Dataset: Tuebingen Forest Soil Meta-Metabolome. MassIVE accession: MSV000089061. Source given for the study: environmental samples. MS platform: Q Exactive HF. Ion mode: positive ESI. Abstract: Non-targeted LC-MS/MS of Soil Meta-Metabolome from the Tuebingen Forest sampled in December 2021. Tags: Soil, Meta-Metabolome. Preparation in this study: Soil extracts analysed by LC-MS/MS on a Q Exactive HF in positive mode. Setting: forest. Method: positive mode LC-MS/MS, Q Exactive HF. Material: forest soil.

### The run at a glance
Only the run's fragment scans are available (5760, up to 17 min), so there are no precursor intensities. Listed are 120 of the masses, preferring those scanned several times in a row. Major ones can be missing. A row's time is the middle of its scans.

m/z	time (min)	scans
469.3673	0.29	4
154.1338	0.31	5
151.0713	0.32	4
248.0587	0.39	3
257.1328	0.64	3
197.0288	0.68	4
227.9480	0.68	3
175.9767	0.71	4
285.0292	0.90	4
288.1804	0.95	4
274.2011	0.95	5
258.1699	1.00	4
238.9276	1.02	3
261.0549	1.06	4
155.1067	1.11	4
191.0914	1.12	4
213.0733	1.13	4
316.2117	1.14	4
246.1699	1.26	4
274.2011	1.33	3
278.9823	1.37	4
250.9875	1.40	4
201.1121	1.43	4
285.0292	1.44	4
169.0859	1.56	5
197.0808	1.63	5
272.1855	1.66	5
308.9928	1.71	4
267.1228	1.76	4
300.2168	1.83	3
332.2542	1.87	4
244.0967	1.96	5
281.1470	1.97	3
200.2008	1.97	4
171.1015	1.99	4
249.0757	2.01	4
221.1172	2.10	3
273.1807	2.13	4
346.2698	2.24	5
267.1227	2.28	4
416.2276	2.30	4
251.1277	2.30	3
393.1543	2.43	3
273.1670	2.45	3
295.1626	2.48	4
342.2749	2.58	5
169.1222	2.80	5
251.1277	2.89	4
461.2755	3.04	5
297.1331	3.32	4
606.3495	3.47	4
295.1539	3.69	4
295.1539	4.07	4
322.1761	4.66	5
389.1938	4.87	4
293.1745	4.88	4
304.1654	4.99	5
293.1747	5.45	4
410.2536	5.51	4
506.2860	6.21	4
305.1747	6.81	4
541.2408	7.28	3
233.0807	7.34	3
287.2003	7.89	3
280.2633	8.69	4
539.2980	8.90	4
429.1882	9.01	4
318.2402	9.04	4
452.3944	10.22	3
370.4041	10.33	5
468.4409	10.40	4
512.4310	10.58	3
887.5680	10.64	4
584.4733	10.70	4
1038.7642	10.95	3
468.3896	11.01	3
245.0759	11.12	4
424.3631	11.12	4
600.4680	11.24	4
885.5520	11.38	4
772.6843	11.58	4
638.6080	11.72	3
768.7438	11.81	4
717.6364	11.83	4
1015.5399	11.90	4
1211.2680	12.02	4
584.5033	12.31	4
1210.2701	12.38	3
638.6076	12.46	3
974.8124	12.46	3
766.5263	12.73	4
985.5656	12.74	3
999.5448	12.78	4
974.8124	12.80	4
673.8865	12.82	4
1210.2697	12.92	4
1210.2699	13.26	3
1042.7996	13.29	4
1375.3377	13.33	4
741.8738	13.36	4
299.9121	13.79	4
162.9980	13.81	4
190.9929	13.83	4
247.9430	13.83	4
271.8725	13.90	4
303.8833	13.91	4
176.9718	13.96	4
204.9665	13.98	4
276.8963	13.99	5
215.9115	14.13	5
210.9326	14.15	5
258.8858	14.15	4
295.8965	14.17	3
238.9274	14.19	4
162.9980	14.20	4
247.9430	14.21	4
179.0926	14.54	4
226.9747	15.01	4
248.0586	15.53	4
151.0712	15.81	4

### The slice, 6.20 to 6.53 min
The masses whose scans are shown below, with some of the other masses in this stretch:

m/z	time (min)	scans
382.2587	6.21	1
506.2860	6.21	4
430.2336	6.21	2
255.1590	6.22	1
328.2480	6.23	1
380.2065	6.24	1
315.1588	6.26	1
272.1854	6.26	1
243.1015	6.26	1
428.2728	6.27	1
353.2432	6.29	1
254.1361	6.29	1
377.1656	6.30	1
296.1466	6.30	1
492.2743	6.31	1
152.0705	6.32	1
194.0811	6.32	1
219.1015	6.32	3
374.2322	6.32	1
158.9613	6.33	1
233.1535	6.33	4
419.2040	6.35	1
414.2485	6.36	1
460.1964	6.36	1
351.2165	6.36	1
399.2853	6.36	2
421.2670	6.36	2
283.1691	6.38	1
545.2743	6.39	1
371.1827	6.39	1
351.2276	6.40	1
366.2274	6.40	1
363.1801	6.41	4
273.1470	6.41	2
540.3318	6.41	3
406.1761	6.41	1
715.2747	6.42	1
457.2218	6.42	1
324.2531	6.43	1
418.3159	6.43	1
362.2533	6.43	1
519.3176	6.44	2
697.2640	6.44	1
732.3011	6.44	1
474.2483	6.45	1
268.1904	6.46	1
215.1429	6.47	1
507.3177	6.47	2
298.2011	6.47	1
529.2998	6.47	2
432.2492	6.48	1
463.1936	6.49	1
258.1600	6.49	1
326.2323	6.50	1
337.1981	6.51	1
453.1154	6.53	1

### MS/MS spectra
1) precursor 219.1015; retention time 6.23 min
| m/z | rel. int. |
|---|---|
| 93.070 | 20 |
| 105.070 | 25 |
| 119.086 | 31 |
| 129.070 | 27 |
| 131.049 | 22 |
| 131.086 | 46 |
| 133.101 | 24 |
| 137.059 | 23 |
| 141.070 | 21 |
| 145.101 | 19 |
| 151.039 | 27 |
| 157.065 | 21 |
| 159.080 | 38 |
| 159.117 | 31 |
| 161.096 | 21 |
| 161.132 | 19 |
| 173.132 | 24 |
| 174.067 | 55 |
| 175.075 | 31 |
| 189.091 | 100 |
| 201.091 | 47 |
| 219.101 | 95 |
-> Ion formula C13H15O3+; adduct and structure open.
Peak formulas, by exact mass:
  219.101 C13H15O3+ (precursor)
  201.091 C13H13O2+ (H2O lost)
  189.091 C12H13O2+ (CH2O lost)
  175.075 C11H11O2+ (C2H4O lost)
  174.067 C11H10O2+•
  161.096 C11H13O+ (C2H2O2 lost)
  159.080 C11H11O+ (C2H4O2 lost)
  157.065 C11H9O+ (C2H6O2 lost)
  151.039 C8H7O3+ (C5H8 lost)
  141.070 C11H9+ (C2H6O3 lost)
  137.059 C8H9O2+ (C5H6O lost)
  131.049 C9H7O+ (C4H8O2 lost)
  129.070 C10H9+ (C3H6O3 lost)
  119.086 C9H11+ (C4H4O3 lost)
  105.070 C8H9+ (C5H6O3 lost)
  93.070 C7H9+ (C6H6O3 lost)

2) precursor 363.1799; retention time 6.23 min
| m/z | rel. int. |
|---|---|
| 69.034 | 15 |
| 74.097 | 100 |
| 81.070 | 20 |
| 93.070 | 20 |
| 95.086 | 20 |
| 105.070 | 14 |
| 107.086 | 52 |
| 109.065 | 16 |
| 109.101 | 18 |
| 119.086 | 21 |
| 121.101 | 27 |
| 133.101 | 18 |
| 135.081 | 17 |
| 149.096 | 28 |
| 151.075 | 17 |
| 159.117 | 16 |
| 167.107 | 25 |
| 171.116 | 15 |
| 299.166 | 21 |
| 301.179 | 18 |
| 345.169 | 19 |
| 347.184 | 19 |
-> Ion formula C20H27O6+; adduct and structure open.
Peak formulas, by exact mass:
  299.166 C19H23O3+ (CH2O2 + H2O lost)
  171.116 C13H15+ (C7H12O6 lost)
  167.107 C10H15O2+ (C10H12O4 lost)
  151.075 C9H11O2+
  119.086 C9H11+
  109.101 C8H13+
  109.065 C7H9O+
  107.086 C8H11+
  105.070 C8H9+
  95.086 C7H11+
  93.070 C7H9+
  81.070 C6H9+
  69.034 C4H5O+

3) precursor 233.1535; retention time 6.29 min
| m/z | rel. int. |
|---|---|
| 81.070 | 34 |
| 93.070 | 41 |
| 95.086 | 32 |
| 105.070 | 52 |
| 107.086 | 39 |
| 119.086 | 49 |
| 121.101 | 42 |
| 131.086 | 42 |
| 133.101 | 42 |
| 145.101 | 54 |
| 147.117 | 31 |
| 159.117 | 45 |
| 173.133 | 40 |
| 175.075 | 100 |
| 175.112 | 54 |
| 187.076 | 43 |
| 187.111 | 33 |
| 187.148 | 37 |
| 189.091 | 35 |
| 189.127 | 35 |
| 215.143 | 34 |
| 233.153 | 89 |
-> Ion formula C15H21O2+; adduct and structure open.
Peak formulas, by exact mass:
  233.153 C15H21O2+ (precursor)
  215.143 C15H19O+ (H2O lost)
  189.127 C13H17O+ (C2H4O lost)
  189.091 C12H13O2+ (C3H8 lost)
  187.148 C14H19+ (CH2O2 lost)
  187.111 C13H15O+ (C2H6O lost)
  175.112 C12H15O+ (C3H6O lost)
  175.075 C11H11O2+ (C4H10 lost)
  173.133 C13H17+ (C2H4O2 lost)
  147.117 C11H15+ (C4H6O2 lost)
  119.086 C9H11+ (C6H10O2 lost)
  107.086 C8H11+ (C7H10O2 lost)
  105.070 C8H9+ (C7H12O2 lost)
  95.086 C7H11+ (C8H10O2 lost)
  93.070 C7H9+ (C8H12O2 lost)
  81.070 C6H9+ (C9H12O2 lost)

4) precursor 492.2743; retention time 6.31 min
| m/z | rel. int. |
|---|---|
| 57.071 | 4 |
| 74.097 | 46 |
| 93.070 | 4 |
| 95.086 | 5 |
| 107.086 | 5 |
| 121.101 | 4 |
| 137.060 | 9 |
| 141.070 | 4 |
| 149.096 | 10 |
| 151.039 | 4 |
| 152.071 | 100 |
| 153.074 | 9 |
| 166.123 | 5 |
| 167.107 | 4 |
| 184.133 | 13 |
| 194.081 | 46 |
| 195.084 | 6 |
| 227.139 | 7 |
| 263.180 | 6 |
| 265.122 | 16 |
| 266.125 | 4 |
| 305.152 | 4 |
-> By mass alone: 152.071 C8H10NO2+, 107.086 C8H11+, 74.097 C4H12N+. No formula scored well. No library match.

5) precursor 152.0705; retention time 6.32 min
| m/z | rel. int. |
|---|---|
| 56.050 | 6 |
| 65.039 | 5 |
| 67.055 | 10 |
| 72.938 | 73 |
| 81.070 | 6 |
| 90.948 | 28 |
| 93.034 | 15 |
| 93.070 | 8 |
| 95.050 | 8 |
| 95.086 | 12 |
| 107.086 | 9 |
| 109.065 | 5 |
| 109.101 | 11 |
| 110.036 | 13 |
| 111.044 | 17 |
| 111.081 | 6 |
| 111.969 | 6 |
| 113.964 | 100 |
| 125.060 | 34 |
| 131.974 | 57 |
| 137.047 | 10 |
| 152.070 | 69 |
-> Best ion formula, uncertain: C8H10NO2+. Much of the strong signal is not assigned to this ion.

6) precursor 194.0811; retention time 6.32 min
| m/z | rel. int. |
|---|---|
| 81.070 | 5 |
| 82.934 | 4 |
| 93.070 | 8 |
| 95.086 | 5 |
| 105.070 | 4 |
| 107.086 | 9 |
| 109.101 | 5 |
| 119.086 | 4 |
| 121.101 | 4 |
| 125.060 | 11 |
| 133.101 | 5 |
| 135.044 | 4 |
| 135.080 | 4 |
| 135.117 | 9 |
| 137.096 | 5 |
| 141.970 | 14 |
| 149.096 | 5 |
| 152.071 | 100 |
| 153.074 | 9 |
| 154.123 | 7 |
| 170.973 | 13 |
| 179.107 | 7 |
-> Likely formula C10H11NO3 ([M+H]+, ion C10H12NO3+).
Peak formulas, by exact mass:
  152.071 C8H10NO2+ (C2H2O lost)
  135.044 C8H7O2+ (C2H5NO lost)
  125.060 C7H9O2+ (C3H3NO lost)
  107.086 C8H11+ (C2HNO3 lost)
  95.086 C7H11+ (C3HNO3 lost)
  93.070 C7H9+ (C3H3NO3 lost)
  81.070 C6H9+ (C4H3NO3 lost)

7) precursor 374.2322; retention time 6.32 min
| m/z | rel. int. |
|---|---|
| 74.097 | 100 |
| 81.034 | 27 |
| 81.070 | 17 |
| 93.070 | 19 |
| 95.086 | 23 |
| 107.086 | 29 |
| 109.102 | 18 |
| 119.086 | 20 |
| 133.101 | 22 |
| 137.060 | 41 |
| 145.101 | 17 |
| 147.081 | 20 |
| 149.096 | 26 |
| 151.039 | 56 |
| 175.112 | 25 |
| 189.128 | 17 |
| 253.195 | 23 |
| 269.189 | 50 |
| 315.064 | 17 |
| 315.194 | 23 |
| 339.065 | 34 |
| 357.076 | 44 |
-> Best ion formula, uncertain: C22H32NO4+.
Peak formulas, by exact mass:
  253.195 C19H25+ (C3H7NO4 lost)
  189.128 C13H17O+ (C9H15NO3 lost)
  175.112 C12H15O+ (C10H17NO3 lost)
  151.039 C8H7O3+
  137.060 C8H9O2+
  119.086 C9H11+
  109.102 C8H13+
  107.086 C8H11+
  95.086 C7H11+
  93.070 C7H9+
  81.070 C6H9+
  81.034 C5H5O+

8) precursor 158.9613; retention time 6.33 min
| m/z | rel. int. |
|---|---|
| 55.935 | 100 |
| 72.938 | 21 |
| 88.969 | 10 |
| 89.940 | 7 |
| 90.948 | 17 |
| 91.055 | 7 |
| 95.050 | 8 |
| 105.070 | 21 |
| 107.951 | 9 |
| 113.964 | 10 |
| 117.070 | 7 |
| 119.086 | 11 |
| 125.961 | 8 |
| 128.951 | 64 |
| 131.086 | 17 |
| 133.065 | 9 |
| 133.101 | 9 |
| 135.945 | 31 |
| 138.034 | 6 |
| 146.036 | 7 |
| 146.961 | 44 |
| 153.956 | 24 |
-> Reads as salt cluster ion.

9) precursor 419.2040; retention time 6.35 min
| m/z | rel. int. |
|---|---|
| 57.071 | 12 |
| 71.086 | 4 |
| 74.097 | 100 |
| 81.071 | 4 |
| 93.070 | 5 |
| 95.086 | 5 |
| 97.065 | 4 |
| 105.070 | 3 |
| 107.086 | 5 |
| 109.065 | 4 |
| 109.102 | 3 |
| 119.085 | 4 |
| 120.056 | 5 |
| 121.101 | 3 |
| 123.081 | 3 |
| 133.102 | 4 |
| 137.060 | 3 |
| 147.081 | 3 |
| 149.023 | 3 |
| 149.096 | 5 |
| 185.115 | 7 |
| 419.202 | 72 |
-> By mass alone: 107.086 C8H11+, 74.097 C4H12N+. No formula scored well. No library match.

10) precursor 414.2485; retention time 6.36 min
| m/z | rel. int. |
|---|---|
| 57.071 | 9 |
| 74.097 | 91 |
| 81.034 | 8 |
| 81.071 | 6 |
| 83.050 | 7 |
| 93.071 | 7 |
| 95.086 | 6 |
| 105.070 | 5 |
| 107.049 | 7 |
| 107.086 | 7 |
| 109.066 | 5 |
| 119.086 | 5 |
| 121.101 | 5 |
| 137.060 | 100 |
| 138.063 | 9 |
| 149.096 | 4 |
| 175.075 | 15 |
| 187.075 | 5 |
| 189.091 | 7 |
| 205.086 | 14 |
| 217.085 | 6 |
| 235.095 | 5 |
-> Best ion formula, uncertain: C21H36NO7+.
Peak formulas, by exact mass:
  205.086 C12H13O3+
  189.091 C12H13O2+
  187.075 C12H11O2+
  175.075 C11H11O2+
  137.060 C8H9O2+
  119.086 C9H11+
  109.066 C7H9O+
  107.086 C8H11+
  107.049 C7H7O+
  105.070 C8H9+
  95.086 C7H11+
  93.071 C7H9+
  83.050 C5H7O+
  81.071 C6H9+
  81.034 C5H5O+
  74.097 C4H12N+
  57.071 C4H9+

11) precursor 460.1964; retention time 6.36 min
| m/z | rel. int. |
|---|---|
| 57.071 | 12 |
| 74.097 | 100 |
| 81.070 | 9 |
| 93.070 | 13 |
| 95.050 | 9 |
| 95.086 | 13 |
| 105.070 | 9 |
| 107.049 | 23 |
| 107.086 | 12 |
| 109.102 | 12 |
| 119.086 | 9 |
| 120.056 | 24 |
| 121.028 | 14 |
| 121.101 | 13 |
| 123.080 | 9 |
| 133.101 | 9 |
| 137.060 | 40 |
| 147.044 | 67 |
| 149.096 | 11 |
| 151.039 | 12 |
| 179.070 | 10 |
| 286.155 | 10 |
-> By mass alone: 120.056 C6H6N3+, 119.086 C9H11+, 109.102 C8H13+, 107.086 C8H11+, 107.049 C7H7O+, 105.070 C8H9+, 95.086 C7H11+, 95.050 C6H7O+, 93.070 C7H9+, 81.070 C6H9+, 74.097 C4H12N+, 57.071 C4H9+. No formula scored well. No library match.

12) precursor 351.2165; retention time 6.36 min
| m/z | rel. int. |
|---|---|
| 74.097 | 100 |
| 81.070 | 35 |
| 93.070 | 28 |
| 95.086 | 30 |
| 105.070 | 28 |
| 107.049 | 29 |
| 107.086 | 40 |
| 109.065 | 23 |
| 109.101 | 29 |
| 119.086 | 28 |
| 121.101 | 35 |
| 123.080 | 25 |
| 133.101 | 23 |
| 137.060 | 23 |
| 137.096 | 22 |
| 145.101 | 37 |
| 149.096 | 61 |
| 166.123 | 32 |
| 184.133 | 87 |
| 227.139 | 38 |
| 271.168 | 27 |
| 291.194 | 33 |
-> Likely formula C20H30O5 ([M+H]+, ion C20H31O5+).
Peak formulas, by exact mass:
  137.096 C9H13O+
  137.060 C8H9O2+
  119.086 C9H11+
  109.101 C8H13+
  109.065 C7H9O+
  107.086 C8H11+
  107.049 C7H7O+
  105.070 C8H9+
  95.086 C7H11+
  93.070 C7H9+
  81.070 C6H9+

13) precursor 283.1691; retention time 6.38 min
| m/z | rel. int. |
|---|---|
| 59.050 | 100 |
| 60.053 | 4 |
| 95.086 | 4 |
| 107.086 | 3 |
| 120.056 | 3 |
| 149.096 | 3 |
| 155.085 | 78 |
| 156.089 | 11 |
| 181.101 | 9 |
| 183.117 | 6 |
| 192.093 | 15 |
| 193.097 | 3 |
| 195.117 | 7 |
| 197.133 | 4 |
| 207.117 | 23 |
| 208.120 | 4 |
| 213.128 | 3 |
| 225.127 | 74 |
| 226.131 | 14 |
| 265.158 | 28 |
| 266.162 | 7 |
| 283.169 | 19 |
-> Ion formula C19H23O2+; adduct and structure open.
Peak formulas, by exact mass:
  283.169 C19H23O2+ (precursor)
  265.158 C19H21O+ (H2O lost)
  225.127 C16H17O+ (C3H6O lost)
  207.117 C16H15+ (C3H8O2 lost)
  195.117 C15H15+ (C4H8O2 lost)
  192.093 C15H12+•
  183.117 C14H15+ (C5H8O2 lost)
  181.101 C14H13+ (C5H10O2 lost)
  155.085 C12H11+ (C7H12O2 lost)
  59.050 C3H7O+

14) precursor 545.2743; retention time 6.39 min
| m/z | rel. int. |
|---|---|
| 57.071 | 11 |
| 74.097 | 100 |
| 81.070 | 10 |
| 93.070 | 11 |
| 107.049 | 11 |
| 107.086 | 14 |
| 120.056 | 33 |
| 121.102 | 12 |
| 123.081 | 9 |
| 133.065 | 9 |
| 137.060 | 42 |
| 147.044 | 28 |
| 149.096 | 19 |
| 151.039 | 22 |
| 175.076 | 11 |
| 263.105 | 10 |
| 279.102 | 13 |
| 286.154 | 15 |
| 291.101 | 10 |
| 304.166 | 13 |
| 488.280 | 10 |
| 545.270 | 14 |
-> Best ion formula, uncertain: C30H41O9+.
Peak formulas, by exact mass:
  545.270 C30H41O9+ (precursor)
  279.102 C18H15O3+
  175.076 C11H11O2+
  151.039 C8H7O3+
  147.044 C9H7O2+
  137.060 C8H9O2+
  133.065 C9H9O+
  107.086 C8H11+
  107.049 C7H7O+
  93.070 C7H9+
  81.070 C6H9+
  57.071 C4H9+

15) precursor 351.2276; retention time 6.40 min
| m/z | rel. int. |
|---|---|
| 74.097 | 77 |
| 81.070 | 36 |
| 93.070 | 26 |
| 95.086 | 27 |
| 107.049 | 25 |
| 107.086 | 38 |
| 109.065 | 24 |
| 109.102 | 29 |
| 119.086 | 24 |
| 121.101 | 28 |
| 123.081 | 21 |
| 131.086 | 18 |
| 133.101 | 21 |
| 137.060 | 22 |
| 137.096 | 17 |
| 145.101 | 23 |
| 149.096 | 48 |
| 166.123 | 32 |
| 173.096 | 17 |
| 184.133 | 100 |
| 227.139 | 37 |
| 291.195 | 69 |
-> Best ion formula, uncertain: C19H31N2O4+.
Peak formulas, by exact mass:
  291.195 C18H27O3+ (CH4N2O lost)
  227.139 C11H19N2O3+ (C8H12O lost)
  184.133 C10H18NO2+ (C9H13NO2 lost)
  173.096 C12H13O+ (C7H18N2O3 lost)
  166.123 C10H16NO+ (C9H15NO3 lost)
  137.096 C9H13O+
  137.060 C8H9O2+
  119.086 C9H11+
  109.102 C8H13+
  109.065 C7H9O+
  107.086 C8H11+
  107.049 C7H7O+
  95.086 C7H11+
  93.070 C7H9+
  81.070 C6H9+
  74.097 C4H12N+

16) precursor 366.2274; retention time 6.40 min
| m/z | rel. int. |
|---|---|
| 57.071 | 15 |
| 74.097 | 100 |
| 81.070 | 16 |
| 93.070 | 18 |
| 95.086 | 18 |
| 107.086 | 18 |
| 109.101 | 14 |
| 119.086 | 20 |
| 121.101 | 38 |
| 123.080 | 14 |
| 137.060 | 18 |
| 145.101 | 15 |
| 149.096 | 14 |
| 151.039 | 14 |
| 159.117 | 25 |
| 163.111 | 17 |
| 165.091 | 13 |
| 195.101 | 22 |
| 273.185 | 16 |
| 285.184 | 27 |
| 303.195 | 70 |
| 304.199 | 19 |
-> Ion formula C20H32NO5+; adduct and structure open.
Peak formulas, by exact mass:
  165.091 C10H13O2+
  163.111 C11H15O+
  151.039 C8H7O3+
  137.060 C8H9O2+
  119.086 C9H11+
  109.101 C8H13+
  107.086 C8H11+
  95.086 C7H11+
  93.070 C7H9+
  81.070 C6H9+
  57.071 C4H9+

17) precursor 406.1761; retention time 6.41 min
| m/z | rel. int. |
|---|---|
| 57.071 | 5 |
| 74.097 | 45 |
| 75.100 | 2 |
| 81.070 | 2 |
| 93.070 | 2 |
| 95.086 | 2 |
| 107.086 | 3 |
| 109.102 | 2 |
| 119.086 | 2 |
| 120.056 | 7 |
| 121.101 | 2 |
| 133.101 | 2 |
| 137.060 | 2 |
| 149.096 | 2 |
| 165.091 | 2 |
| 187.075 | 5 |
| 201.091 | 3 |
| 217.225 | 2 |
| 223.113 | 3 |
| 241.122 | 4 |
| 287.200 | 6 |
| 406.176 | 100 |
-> By mass alone: 120.056 C6H6N3+, 107.086 C8H11+, 81.070 C6H9+, 74.097 C4H12N+, 57.071 C4H9+. No formula scored well. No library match.

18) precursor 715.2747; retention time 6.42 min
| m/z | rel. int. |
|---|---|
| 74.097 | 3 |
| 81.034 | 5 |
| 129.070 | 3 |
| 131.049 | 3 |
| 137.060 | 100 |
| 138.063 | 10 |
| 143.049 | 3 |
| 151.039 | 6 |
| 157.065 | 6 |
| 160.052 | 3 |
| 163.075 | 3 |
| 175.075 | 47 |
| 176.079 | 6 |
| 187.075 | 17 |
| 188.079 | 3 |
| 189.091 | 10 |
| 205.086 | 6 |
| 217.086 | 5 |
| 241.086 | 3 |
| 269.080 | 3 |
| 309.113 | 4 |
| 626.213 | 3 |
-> Ion formula C40H43O12+; adduct and structure open.
Peak formulas, by exact mass:
  217.086 C13H13O3+
  205.086 C12H13O3+
  189.091 C12H13O2+
  187.075 C12H11O2+
  175.075 C11H11O2+
  157.065 C11H9O+
  151.039 C8H7O3+
  137.060 C8H9O2+
  81.034 C5H5O+

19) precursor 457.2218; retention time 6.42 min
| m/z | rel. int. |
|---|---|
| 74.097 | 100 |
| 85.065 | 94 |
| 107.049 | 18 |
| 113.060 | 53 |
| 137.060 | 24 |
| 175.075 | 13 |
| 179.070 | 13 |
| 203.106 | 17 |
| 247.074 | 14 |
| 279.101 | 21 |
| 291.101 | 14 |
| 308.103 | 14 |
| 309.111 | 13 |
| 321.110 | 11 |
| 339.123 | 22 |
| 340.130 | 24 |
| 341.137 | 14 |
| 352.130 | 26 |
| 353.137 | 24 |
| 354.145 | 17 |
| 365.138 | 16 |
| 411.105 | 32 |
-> Best ion formula, uncertain: C26H33O7+.

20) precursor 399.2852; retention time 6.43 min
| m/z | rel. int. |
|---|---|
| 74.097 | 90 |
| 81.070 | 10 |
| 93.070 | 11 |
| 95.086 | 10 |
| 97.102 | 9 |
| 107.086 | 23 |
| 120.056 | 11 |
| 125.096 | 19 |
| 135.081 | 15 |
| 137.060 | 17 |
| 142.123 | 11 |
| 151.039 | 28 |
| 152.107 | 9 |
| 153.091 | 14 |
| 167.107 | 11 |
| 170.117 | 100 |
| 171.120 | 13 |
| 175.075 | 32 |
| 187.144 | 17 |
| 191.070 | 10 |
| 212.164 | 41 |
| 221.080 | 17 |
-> Best ion formula, uncertain: C21H39N2O5+.
Peak formulas, by exact mass:
  212.164 C12H22NO2+ (C9H17NO3 lost)
  191.070 C11H11O3+
  187.144 C9H19N2O2+
  175.075 C11H11O2+
  170.117 C9H16NO2+
  167.107 C10H15O2+
  153.091 C9H13O2+
  152.107 C9H14NO+
  151.039 C8H7O3+
  142.123 C8H16NO+
  137.060 C8H9O2+
  125.096 C8H13O+
  107.086 C8H11+
  97.102 C7H13+
  95.086 C7H11+
  93.070 C7H9+
  81.070 C6H9+
  74.097 C4H12N+

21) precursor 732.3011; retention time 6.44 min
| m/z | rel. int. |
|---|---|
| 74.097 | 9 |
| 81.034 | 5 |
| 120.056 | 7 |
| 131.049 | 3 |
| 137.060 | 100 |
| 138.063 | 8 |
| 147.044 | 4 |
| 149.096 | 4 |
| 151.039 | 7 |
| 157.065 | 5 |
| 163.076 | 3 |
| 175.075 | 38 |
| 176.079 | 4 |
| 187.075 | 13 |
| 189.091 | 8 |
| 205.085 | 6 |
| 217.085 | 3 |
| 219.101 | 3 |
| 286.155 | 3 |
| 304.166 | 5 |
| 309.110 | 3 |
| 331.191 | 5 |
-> Tentatively COc1cc(C2OCC3C(c4cc(OC)c(O)c(-c5cc(C6OCC7C(c8ccc(O)c(OC)c8)OCC67)cc(OC)c5O)c4)OCC23)ccc1O or a related isomer (C40H42O12, [M+NH4]+).
Peak formulas, by exact mass:
  331.191 C20H27O4+
  205.085 C12H13O3+
  189.091 C12H13O2+
  187.075 C12H11O2+
  175.075 C11H11O2+
  157.065 C11H9O+
  151.039 C8H7O3+
  147.044 C9H7O2+
  137.060 C8H9O2+
  81.034 C5H5O+
Structure candidates for C40H42O12 [M+NH4]+, most likely first:
  COc1cc(C2OCC3C(c4cc(OC)c(O)c(-c5cc(C6OCC7C(c8ccc(O)c(OC)c8)OCC67)cc(OC)c5O)c4)OCC23)ccc1O, p=39%
  something else, p=61%

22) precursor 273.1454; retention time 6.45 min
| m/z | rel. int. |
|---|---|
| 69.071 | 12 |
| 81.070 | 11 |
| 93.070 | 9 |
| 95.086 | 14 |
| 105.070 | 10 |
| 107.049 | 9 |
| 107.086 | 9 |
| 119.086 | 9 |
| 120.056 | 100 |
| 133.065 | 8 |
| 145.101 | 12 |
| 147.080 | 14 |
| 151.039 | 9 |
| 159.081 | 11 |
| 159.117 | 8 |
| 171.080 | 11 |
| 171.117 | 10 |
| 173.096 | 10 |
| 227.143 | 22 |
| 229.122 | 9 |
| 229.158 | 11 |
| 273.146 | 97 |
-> Best ion formula, uncertain: C15H22NaO3+. This ion alone may not settle the call.
Peak formulas, by exact mass:
  273.146 C15H22NaO3+ (precursor)
  173.096 C12H13O+
  171.117 C13H15+
  171.080 C12H11O+
  159.081 C11H11O+
  151.039 C8H7O3+ (C7H15Na lost)
  133.065 C9H9O+ (C6H13NaO2 lost)
  119.086 C9H11+ (C6H11NaO3 lost)
  107.086 C8H11+ (C7H11NaO3 lost)
  107.049 C7H7O+ (C8H15NaO2 lost)
  105.070 C8H9+ (C7H13NaO3 lost)
  95.086 C7H11+ (C8H11NaO3 lost)
  93.070 C7H9+ (C8H13NaO3 lost)
  81.070 C6H9+ (C9H13NaO3 lost)
  69.071 C5H9+

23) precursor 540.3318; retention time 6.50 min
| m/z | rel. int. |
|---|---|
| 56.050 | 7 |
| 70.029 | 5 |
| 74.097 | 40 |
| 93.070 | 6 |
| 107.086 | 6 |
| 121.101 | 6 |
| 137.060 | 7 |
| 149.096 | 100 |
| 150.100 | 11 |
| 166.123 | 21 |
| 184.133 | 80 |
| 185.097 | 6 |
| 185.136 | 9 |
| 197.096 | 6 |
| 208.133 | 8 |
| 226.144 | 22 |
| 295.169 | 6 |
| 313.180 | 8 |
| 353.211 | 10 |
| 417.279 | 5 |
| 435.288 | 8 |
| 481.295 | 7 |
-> Candidate ion formulas, none certain: C32H46NO6+, score 0.84. If C32H46NO6+: assigned ions: 481.295 C30H41O5+, 417.279 C29H37O2+, 353.211 C23H29O3+, 313.180 C20H25O3+, 295.169 C20H23O2+, 226.144 C12H20NO3+, 208.133 C12H18NO2+, 197.096 C14H13O+, 185.097 C13H13O+, 184.133 C10H18NO2+, 166.123 C10H16NO+, 137.060 C8H9O2+, 107.086 C8H11+, 93.070 C7H9+, 74.097 C4H12N+, 70.029 C3H4NO+, 56.050 C3H6N+. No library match.

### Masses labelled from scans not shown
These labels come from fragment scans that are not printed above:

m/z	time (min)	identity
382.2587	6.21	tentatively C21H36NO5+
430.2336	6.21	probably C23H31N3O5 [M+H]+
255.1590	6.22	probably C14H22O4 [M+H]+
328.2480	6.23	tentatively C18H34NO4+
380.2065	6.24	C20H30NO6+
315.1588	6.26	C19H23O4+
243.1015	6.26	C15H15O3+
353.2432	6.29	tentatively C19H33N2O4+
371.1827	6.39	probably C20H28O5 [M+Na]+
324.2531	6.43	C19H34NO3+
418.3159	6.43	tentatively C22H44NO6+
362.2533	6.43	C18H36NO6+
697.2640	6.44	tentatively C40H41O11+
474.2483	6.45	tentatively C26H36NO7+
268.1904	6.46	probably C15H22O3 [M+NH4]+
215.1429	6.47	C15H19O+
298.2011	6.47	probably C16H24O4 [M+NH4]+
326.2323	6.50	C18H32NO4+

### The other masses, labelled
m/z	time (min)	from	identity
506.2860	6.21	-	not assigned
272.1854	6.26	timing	probably [M+NH4]+ of the molecule that gives 255.1590 (C14H22O4)
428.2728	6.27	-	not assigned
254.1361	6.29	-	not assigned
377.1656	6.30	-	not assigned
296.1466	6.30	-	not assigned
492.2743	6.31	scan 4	not assigned
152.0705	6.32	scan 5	tentatively C8H10NO2+ (the spectrum may be mixed)
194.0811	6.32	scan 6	probably C10H11NO3 [M+H]+
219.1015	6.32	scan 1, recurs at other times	C13H15O3+ (perhaps background, or a peak's tail)
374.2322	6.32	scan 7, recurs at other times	tentatively C22H32NO4+ (perhaps background, or a peak's tail)
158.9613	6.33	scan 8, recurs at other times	probably a salt cluster ion (perhaps background, or a peak's tail)
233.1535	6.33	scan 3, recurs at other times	C15H21O2+ (perhaps background, or a peak's tail)
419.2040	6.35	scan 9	not assigned
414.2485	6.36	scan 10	tentatively C21H36NO7+
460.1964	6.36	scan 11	not assigned
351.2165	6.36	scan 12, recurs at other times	probably C20H30O5 [M+H]+ (perhaps background, or a peak's tail)
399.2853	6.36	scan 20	tentatively C21H39N2O5+
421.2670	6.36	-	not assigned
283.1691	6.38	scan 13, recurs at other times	C19H23O2+ (perhaps background, or a peak's tail)
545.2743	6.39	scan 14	tentatively C30H41O9+
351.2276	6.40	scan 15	tentatively C19H31N2O4+
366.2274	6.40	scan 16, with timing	probably [M+NH4]+ of the molecule that gives 371.1827 (C20H28O5)
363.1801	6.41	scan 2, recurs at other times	C20H27O6+ (perhaps background, or a peak's tail)
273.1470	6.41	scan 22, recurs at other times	tentatively C15H22NaO3+ (perhaps background, or a peak's tail)
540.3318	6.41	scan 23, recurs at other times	not assigned (perhaps background, or a peak's tail)
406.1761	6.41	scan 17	not assigned
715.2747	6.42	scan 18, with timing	probably [M+H]+ of the molecule that gives 732.3011 (C40H42O12)
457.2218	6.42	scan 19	tentatively C26H33O7+
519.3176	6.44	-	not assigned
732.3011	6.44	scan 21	tentatively COc1cc(C2OCC3C(c4cc(OC)c(O)c(-c5cc(C6OCC7C(c8ccc(O)c(OC)c8)OCC67)cc(OC)c5O)c4)OCC23)ccc1O or an isomer, C40H42O12 [M+NH4]+
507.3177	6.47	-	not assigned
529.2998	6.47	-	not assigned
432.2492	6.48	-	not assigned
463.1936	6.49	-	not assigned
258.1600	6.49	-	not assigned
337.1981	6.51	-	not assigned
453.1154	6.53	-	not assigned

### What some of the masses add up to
- At 6.22 min, 2 masses probably come from one molecule, C14H22O4: 255.1590 [M+H]+ and 272.1854 [M+NH4]+.
- At 6.39 min, 2 masses probably come from one molecule, C20H28O5: 371.1827 [M+Na]+ and 366.2274 [M+NH4]+.
- At 6.44 min, 2 masses probably come from one molecule, tentatively COc1cc(C2OCC3C(c4cc(OC)c(O)c(-c5cc(C6OCC7C(c8ccc(O)c(OC)c8)OCC67)cc(OC)c5O)c4)OCC23)ccc1O or an isomer (C40H42O12): 732.3011 [M+NH4]+ and 715.2747 [M+H]+.